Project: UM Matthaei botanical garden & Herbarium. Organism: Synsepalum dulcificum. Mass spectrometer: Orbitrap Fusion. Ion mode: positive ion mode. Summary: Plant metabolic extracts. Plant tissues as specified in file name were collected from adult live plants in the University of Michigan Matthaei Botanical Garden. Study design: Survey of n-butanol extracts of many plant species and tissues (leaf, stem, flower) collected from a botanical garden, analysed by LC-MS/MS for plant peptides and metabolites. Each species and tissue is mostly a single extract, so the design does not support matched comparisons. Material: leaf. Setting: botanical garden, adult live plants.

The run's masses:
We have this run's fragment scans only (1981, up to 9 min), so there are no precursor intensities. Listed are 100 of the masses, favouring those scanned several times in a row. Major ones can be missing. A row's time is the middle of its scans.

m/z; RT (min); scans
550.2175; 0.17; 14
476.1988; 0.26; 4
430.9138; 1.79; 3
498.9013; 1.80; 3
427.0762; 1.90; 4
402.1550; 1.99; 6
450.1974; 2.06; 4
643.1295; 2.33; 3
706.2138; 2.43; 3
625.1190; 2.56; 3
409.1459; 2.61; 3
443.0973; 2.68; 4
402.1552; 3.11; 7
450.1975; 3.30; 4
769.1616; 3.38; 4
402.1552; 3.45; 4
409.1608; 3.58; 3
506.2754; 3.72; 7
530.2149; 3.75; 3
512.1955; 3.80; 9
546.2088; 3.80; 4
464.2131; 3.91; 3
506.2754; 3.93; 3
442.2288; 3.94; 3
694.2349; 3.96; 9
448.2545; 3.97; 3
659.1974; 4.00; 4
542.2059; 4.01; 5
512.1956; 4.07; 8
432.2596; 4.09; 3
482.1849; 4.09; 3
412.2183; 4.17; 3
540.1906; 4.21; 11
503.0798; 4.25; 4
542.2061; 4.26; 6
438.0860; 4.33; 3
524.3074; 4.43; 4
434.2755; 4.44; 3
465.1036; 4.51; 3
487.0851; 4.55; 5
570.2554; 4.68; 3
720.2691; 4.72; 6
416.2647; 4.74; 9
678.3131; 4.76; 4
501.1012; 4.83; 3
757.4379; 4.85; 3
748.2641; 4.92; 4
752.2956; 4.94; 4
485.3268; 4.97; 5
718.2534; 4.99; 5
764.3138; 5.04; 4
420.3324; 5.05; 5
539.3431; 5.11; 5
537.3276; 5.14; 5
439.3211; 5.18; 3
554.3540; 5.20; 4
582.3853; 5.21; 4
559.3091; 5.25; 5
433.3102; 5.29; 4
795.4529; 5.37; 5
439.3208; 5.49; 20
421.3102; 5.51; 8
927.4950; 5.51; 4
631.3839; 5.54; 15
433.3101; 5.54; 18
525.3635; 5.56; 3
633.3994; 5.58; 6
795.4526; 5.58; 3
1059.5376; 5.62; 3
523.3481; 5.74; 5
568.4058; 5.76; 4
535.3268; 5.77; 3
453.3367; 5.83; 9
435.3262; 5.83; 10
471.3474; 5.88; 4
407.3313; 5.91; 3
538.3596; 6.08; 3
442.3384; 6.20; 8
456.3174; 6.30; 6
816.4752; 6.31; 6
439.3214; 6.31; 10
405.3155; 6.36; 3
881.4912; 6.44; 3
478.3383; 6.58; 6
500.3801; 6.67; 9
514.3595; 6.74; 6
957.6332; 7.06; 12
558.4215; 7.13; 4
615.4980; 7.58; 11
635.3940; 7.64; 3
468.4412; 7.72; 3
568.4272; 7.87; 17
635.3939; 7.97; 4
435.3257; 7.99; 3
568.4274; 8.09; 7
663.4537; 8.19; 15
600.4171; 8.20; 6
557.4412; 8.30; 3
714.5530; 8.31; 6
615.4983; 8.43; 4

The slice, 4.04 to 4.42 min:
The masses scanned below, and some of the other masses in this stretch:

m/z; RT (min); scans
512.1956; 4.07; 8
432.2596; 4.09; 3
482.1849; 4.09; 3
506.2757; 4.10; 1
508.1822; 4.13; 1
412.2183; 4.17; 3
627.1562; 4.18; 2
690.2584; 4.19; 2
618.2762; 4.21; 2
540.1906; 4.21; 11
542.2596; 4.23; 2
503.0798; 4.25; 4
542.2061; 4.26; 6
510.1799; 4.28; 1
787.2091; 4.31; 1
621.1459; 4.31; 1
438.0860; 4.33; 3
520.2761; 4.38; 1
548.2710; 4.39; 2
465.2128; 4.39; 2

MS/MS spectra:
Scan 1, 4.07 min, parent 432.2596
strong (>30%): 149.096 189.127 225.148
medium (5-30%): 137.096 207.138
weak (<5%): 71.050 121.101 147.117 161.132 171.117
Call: Ion formula C21H38NO8+; adduct and structure open. Confidence 0.96.
Assigned peaks:
  225.148 = C13H21O3+
  207.138 = C13H19O2+
  189.127 = C13H17O+
  161.132 = C12H17+
  149.096 = C10H13O+
  147.117 = C11H15+
  137.096 = C9H13O+
  121.101 = C9H13+

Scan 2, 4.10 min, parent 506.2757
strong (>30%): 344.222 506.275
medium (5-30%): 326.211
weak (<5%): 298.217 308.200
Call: Ion formula C27H40NO8+; adduct and structure open. Confidence 0.98. Likely class: Organooxygen compounds.
Assigned peaks:
  506.275 = C27H40NO8+ precursor
  344.222 = C21H30NO3+ (loss of C6H10O5)
  326.211 = C21H28NO2+ (loss of C6H12O6)

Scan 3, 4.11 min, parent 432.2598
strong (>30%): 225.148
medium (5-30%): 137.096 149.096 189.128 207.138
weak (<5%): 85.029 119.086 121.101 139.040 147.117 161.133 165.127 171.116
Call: Ion formula C21H38NO8+; adduct and structure open. Confidence 0.96.
Assigned peaks:
  225.148 = C13H21O3+
  207.138 = C13H19O2+
  189.128 = C13H17O+
  149.096 = C10H13O+
  147.117 = C11H15+
  137.096 = C9H13O+

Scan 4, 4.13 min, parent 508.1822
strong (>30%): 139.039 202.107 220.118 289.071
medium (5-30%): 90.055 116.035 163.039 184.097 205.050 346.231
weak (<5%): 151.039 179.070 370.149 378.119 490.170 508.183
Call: Ion formula C24H30NO11+; adduct and structure open. Confidence 0.90. Likely class: Quinolines and derivatives. A better scan would help confirm this.
Assigned peaks:
  508.183 = C24H30NO11+ precursor
  370.149 = C17H24NO8+ (loss of C7H6O3)
  289.071 = C15H13O6+
  220.118 = C9H18NO5+
  205.050 = C11H9O4+
  202.107 = C9H16NO4+
  184.097 = C9H14NO3+
  163.039 = C9H7O3+
  139.039 = C7H7O3+
  116.035 = C4H6NO3+
  90.055 = C3H8NO2+

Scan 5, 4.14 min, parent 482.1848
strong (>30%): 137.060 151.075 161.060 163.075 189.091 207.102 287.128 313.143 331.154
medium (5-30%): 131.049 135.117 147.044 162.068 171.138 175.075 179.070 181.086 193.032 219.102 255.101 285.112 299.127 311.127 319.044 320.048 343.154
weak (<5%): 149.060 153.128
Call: Best ion formula, uncertain: C23H32NO8S+. Confidence 0.83.
Assigned peaks:
  343.154 = C20H23O5+ (loss of C3H9NO3S)
  331.154 = C19H23O5+ (loss of C4H9NO3S)
  313.143 = C19H21O4+ (loss of C4H11NO4S)
  311.127 = C19H19O4+
  287.128 = C17H19O4+ (loss of C6H13NO4S)
  285.112 = C17H17O4+ (loss of C6H15NO4S)
  255.101 = C16H15O3+
  219.102 = C13H15O3+
  207.102 = C12H15O3+
  193.032 = C10H9O2S+
  189.091 = C12H13O2+
  181.086 = C10H13O3+
  179.070 = C10H11O3+
  175.075 = C11H11O2+
  171.138 = C10H19O2+
  163.075 = C10H11O2+
  161.060 = C10H9O2+
  153.128 = C10H17O+
  151.075 = C9H11O2+
  149.060 = C9H9O2+
  147.044 = C9H7O2+
  137.060 = C8H9O2+
  135.117 = C10H15+
  131.049 = C9H7O+

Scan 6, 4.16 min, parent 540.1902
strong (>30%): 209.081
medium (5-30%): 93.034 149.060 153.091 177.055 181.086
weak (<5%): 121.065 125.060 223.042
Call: By mass alone: 93.034 C6H5O+. Formula candidates: C25H34NO10S+ 0.43. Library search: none.

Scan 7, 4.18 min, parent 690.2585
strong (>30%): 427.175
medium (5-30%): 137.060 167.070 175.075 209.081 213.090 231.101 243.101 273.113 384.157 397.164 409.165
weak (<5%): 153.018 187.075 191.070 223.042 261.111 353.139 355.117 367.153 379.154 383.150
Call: Formula candidates: C34H44NO12S+ 0.09. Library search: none.

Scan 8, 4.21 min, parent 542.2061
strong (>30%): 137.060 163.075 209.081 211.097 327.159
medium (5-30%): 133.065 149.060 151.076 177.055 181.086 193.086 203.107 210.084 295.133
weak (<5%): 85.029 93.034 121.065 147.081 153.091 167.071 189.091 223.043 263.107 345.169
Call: Best ion formula, uncertain: C25H36NO10S+. A better scan would help confirm this. Confidence 0.79.
Assigned peaks:
  327.159 = C20H23O4+
  295.133 = C19H19O3+
  223.043 = C11H11O3S+
  211.097 = C11H15O4+
  209.081 = C11H13O4+
  203.107 = C13H15O2+
  193.086 = C11H13O3+
  181.086 = C10H13O3+
  177.055 = C10H9O3+
  163.075 = C10H11O2+
  151.076 = C9H11O2+
  149.060 = C9H9O2+
  137.060 = C8H9O2+
  133.065 = C9H9O+
  121.065 = C8H9O+

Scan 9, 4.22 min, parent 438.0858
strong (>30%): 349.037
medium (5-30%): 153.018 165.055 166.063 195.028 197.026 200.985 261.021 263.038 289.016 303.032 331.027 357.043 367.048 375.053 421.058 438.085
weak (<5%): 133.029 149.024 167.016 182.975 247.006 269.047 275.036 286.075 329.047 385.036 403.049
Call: Best ion formula, uncertain: C19H20NO9S+. Confidence 0.89.
Assigned peaks:
  438.085 = C19H20NO9S+ precursor
  421.058 = C19H17O9S+ (loss of NH3)
  375.053 = C18H15O7S+ (loss of CH5NO2)
  367.048 = C16H15O8S+ (loss of C3H5NO)
  357.043 = C18H13O6S+
  349.037 = C16H13O7S+ (loss of C3H7NO2)
  331.027 = C16H11O6S+ (loss of C3H9NO3)
  303.032 = C15H11O5S+ (loss of C4H9NO4)
  289.016 = C14H9O5S+ (loss of C5H11NO4)
  286.075 = C12H16NO5S+ (loss of C7H4O4)
  263.038 = C13H11O4S+ (loss of C6H9NO5)
  261.021 = C13H9O4S+ (loss of C6H11NO5)
  200.985 = C7H5O5S+
  197.026 = C9H9O3S+
  195.028 = C9H7O5+
  166.063 = C9H10O3+•
  165.055 = C9H9O3+
  153.018 = C7H5O4+
  149.024 = C8H5O3+

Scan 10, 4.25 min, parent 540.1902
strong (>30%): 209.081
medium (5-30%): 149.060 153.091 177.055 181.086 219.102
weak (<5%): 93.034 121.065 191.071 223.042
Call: Formula candidates: C19H35NNaO15+ 0.54; C25H34NO10S+ 0.42. The first would be C19H35NO15 as [M+Na]+. Under C19H35NNaO15+: peaks explained: 223.042 C5H12NaO8+, 219.102 C13H15O3+, 209.081 C11H13O4+, 181.086 C10H13O3+, 177.055 C10H9O3+, 153.091 C9H13O2+, 149.060 C9H9O2+. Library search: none.

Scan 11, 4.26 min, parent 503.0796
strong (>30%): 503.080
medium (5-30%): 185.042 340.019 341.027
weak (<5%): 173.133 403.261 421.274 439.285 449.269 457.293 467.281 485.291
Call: [M+Na]+ of C21H20O13; a weak lead is Myricetin-3-O-galactoside, O=c1c(OC2OC(CO)C(O)C(O)C2O)c(-c2cc(O)c(O)c(O)c2)oc2cc(O)cc(O)c12 or something close to it. Confidence 0.64. Likely class: Flavonoids.
Assigned peaks:
  503.080 = C21H20NaO13+ precursor
  341.027 = C15H10NaO8+ (loss of C6H10O5)
  340.019 = C15H9NaO8+•
  185.042 = C6H10NaO5+

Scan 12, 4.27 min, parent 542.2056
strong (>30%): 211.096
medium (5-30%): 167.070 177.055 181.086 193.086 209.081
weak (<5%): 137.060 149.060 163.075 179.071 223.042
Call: Best ion formula, uncertain: C25H36NO10S+. Confidence 0.83.
Assigned peaks:
  223.042 = C11H11O3S+
  211.096 = C11H15O4+
  209.081 = C11H13O4+
  193.086 = C11H13O3+
  181.086 = C10H13O3+
  177.055 = C10H9O3+
  167.070 = C9H11O3+

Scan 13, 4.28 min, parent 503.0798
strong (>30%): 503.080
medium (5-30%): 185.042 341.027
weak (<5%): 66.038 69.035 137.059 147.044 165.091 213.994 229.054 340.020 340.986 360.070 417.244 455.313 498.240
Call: [M+Na]+ of C21H20O13; a weak lead is Myricetin-3-O-galactoside, O=c1c(OC2OC(CO)C(O)C(O)C2O)c(-c2cc(O)c(O)c(O)c2)oc2cc(O)cc(O)c12 or something close to it. Confidence 0.64. Likely class: Flavonoids.
Assigned peaks:
  503.080 = C21H20NaO13+ precursor
  341.027 = C15H10NaO8+ (loss of C6H10O5)
  340.020 = C15H9NaO8+•
  185.042 = C6H10NaO5+
  147.044 = C9H7O2+

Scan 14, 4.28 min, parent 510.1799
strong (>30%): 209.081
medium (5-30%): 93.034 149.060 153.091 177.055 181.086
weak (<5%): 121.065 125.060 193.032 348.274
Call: Best ion formula, uncertain: C24H32NO9S+. A better scan would help confirm this. Confidence 0.77.
Assigned peaks:
  209.081 = C11H13O4+
  193.032 = C10H9O2S+
  181.086 = C10H13O3+
  177.055 = C10H9O3+
  153.091 = C9H13O2+
  149.060 = C9H9O2+
  93.034 = C6H5O+

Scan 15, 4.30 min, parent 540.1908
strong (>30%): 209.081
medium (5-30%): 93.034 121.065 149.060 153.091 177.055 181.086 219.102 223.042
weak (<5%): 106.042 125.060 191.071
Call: By mass alone: 121.065 C8H9O+, 93.034 C6H5O+. Formula candidates: C25H34NO10S+ 0.37. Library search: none.

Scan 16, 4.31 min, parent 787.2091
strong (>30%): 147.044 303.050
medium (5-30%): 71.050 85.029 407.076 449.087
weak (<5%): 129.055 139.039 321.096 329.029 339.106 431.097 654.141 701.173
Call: C37H39O19+; most likely C37H38O19 as [M+H]+. No structure assigned. Confidence 0.90. Likely class: Flavonoids.
Assigned peaks:
  449.087 = C24H17O9+
  407.076 = C22H15O8+
  303.050 = C15H11O7+
  147.044 = C9H7O2+
  85.029 = C4H5O2+
  71.050 = C4H7O+
Structure candidates for C37H38O19 [M+H]+, most likely first:
  COc1cc(C=CC(=O)OCC2OC(Oc3c(-c4ccc(O)c(O)c4)oc4cc(OC5OC(C)C(O)C(O)C5O)cc(O)c4c3=O)C(O)C(O)C2O)ccc1O (in silico), p=0.06
  COc1cc(C=CC(=O)OC2C(Oc3c(-c4ccc(O)c(O)c4)oc4cc(O)cc(O)c4c3=O)OC(COC3OC(C)C(O)C(O)C3O)C(O)C2O)ccc1O, p=0.03
  CC1OC(OCC2OC(Oc3c(-c4ccc(O)c(O)c4)oc4cc(O)cc(O)c4c3=O)C(O)C(OC(=O)CC(=O)OCc3ccccc3)C2O)C(O)C(O)C1O, p=0.03
  something else, p=0.88

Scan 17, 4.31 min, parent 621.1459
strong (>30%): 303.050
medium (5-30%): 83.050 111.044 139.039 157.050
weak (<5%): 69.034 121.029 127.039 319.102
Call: Ion formula C28H29O16+; adduct and structure open. Confidence 0.99. Likely class: Flavonoids.
Assigned peaks:
  303.050 = C15H11O7+
  157.050 = C7H9O4+
  139.039 = C7H7O3+
  111.044 = C6H7O2+
  83.050 = C5H7O+

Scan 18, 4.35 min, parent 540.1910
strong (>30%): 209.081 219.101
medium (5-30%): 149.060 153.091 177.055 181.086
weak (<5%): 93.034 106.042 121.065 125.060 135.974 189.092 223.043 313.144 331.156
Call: By mass alone: 153.091 C9H13O2+. Formula candidates: C25H34NO10S+ 0.16. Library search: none.

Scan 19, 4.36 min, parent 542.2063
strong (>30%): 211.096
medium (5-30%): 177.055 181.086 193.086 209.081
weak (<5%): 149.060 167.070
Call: Best ion formula, uncertain: C25H36NO10S+. Confidence 0.83.
Assigned peaks:
  211.096 = C11H15O4+
  209.081 = C11H13O4+
  193.086 = C11H13O3+
  181.086 = C10H13O3+
  177.055 = C10H9O3+

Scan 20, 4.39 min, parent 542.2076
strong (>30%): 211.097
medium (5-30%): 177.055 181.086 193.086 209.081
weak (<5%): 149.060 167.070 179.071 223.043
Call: Best ion formula, uncertain: C25H36NO10S+. Confidence 0.83.
Assigned peaks:
  211.097 = C11H15O4+
  209.081 = C11H13O4+
  193.086 = C11H13O3+
  181.086 = C10H13O3+
  177.055 = C10H9O3+
  149.060 = C9H9O2+

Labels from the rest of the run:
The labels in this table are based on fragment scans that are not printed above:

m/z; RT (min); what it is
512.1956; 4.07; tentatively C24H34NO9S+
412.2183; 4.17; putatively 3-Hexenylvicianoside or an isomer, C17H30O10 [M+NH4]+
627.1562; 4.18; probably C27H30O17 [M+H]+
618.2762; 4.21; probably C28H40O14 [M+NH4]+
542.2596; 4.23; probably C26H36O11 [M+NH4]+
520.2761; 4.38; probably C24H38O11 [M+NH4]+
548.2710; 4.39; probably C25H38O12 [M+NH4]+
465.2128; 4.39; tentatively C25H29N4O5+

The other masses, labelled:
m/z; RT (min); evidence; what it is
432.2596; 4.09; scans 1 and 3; C21H38NO8+
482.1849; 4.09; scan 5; tentatively C23H32NO8S+
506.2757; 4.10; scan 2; C27H40NO8+
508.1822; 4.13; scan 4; probably C24H30NO11+
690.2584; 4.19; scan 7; no label
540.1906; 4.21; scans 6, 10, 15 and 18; no label
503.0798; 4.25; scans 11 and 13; tentatively Myricetin-3-O-galactoside or an isomer, C21H20O13 [M+Na]+
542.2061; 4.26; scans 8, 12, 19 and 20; tentatively C25H36NO10S+
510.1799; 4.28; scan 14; tentatively C24H32NO9S+
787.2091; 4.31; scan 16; probably C37H38O19 [M+H]+
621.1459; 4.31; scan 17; C28H29O16+
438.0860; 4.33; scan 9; tentatively C19H20NO9S+